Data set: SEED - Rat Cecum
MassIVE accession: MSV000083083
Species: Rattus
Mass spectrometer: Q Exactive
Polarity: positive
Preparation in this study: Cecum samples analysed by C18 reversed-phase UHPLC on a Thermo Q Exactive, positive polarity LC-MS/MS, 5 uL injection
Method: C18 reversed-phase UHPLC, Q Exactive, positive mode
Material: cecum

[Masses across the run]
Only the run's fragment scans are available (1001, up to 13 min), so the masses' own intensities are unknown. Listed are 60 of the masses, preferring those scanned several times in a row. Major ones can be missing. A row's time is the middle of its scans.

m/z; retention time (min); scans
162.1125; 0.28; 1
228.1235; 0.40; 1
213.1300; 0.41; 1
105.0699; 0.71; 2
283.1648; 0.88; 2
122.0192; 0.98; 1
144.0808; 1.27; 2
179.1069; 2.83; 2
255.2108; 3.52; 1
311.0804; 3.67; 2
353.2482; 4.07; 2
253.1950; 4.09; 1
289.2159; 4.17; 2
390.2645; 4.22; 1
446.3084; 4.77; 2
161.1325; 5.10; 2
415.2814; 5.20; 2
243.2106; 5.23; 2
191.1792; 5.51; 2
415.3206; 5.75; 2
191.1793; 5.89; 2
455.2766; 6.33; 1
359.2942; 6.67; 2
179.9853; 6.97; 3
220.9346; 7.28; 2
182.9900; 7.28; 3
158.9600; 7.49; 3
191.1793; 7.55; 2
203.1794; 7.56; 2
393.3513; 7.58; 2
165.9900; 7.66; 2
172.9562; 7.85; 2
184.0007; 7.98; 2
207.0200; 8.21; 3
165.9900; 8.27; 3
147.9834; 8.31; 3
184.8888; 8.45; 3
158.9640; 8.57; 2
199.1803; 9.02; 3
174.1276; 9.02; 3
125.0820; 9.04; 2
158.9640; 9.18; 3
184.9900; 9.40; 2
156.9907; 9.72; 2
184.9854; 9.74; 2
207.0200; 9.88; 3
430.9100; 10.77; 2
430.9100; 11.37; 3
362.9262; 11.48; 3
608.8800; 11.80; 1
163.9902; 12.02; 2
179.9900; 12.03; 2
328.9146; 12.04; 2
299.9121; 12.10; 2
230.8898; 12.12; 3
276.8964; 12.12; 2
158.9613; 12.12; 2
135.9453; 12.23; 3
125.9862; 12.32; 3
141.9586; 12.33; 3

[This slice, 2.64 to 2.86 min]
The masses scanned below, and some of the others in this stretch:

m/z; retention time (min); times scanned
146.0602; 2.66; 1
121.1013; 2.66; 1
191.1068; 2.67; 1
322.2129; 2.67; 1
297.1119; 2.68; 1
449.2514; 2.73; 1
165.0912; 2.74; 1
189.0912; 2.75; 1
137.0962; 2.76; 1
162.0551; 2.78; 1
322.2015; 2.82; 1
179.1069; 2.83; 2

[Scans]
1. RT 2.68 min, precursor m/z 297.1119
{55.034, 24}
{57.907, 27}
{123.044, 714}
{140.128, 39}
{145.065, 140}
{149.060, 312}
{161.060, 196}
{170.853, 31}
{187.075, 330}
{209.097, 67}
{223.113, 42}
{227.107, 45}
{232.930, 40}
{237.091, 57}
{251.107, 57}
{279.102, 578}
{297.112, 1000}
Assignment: Composition C18H17O4+; not identified further. Estimated probability 1.00.
Peaks: 297.112: C18H17O4+ precursor | 279.102: C18H15O3+ (H2O lost) | 251.107: C17H15O2+ (CH2O2 lost) | 237.091: C16H13O2+ (C2H4O2 lost) | 227.107: C15H15O2+ (C3H2O2 lost) | 209.097: C15H13O+ (C3H4O3 lost) | 187.075: C12H11O2+ (C6H6O2 lost) | 161.060: C10H9O2+ (C8H8O2 lost) | 149.060: C9H9O2+ (C9H8O2 lost) | 145.065: C10H9O+ (C8H8O3 lost) | 123.044: C7H7O2+ (C11H10O2 lost)

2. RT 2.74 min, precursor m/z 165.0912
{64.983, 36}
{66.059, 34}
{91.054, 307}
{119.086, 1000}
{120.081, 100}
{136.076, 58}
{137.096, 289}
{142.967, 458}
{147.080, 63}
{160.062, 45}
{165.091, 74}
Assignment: Likely formula C10H12O2 ([M+H]+, ion C10H13O2+). Estimated probability 0.90.
Candidates for C10H12O2 [M+H]+, with the chance of each: 2-phenylbutyric acid, CCC(C(=O)O)c1ccccc1, p=31% | 2-methyl-3-phenylpropanoic acid, CC(Cc1ccccc1)C(=O)O, p=4% | not listed, p=65%
Peaks: 165.091: C10H13O2+ precursor | 147.080: C10H11O+ (H2O lost) | 137.096: C9H13O+ (CO lost) | 119.086: C9H11+ (CH2O2 lost) | 91.054: C7H7+ (C3H6O2 lost)

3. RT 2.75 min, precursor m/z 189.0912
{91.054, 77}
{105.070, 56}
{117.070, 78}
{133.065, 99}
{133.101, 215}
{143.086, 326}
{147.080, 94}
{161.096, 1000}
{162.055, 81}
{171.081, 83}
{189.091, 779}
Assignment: Composition C12H13O2+; not identified further. Estimated probability 1.00.
Peaks: 189.091: C12H13O2+ precursor | 171.081: C12H11O+ (H2O lost) | 161.096: C11H13O+ (CO lost) | 147.080: C10H11O+ (C2H2O lost) | 143.086: C11H11+ (CH2O2 lost) | 133.101: C10H13+ (C2O2 lost) | 133.065: C9H9O+ (C3H4O lost) | 117.070: C9H9+ (C3H4O2 lost) | 105.070: C8H9+ (C4H4O2 lost) | 91.054: C7H7+ (C5H6O2 lost)

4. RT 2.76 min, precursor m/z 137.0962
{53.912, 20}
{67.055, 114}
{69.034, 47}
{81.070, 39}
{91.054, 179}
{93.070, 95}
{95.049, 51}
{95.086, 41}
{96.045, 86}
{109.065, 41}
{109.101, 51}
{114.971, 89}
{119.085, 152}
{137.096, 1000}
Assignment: Composition C9H13O+; not identified further. Estimated probability 1.00.
Peaks: 137.096: C9H13O+ precursor | 119.085: C9H11+ (H2O lost) | 109.101: C8H13+ (CO lost) | 109.065: C7H9O+ (C2H4 lost) | 95.086: C7H11+ (C2H2O lost) | 95.049: C6H7O+ (C3H6 lost) | 93.070: C7H9+ (C2H4O lost) | 91.054: C7H7+ (C2H6O lost) | 81.070: C6H9+ (C3H4O lost) | 69.034: C4H5O+ (C5H8 lost) | 67.055: C5H7+ (C4H6O lost)

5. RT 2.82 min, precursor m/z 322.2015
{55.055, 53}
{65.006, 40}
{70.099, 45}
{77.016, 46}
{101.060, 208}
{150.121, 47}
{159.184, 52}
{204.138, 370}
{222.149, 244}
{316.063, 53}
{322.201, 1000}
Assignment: Composition C18H28NO4+; not identified further. Estimated probability 1.00.
Peaks: 322.201: C18H28NO4+ precursor | 222.149: C13H20NO2+ (C5H8O2 lost) | 204.138: C13H18NO+ (C5H10O3 lost) | 101.060: C5H9O2+ | 55.055: C4H7+

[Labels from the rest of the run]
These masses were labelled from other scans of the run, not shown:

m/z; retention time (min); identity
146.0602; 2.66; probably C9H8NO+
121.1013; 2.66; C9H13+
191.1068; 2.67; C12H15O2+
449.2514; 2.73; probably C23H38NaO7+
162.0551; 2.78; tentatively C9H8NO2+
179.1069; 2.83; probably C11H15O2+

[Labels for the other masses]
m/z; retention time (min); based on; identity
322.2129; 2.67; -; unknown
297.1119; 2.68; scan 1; C18H17O4+
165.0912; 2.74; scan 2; probably C10H12O2 [M+H]+
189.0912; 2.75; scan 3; C12H13O2+
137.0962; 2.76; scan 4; C9H13O+
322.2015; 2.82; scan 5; C18H28NO4+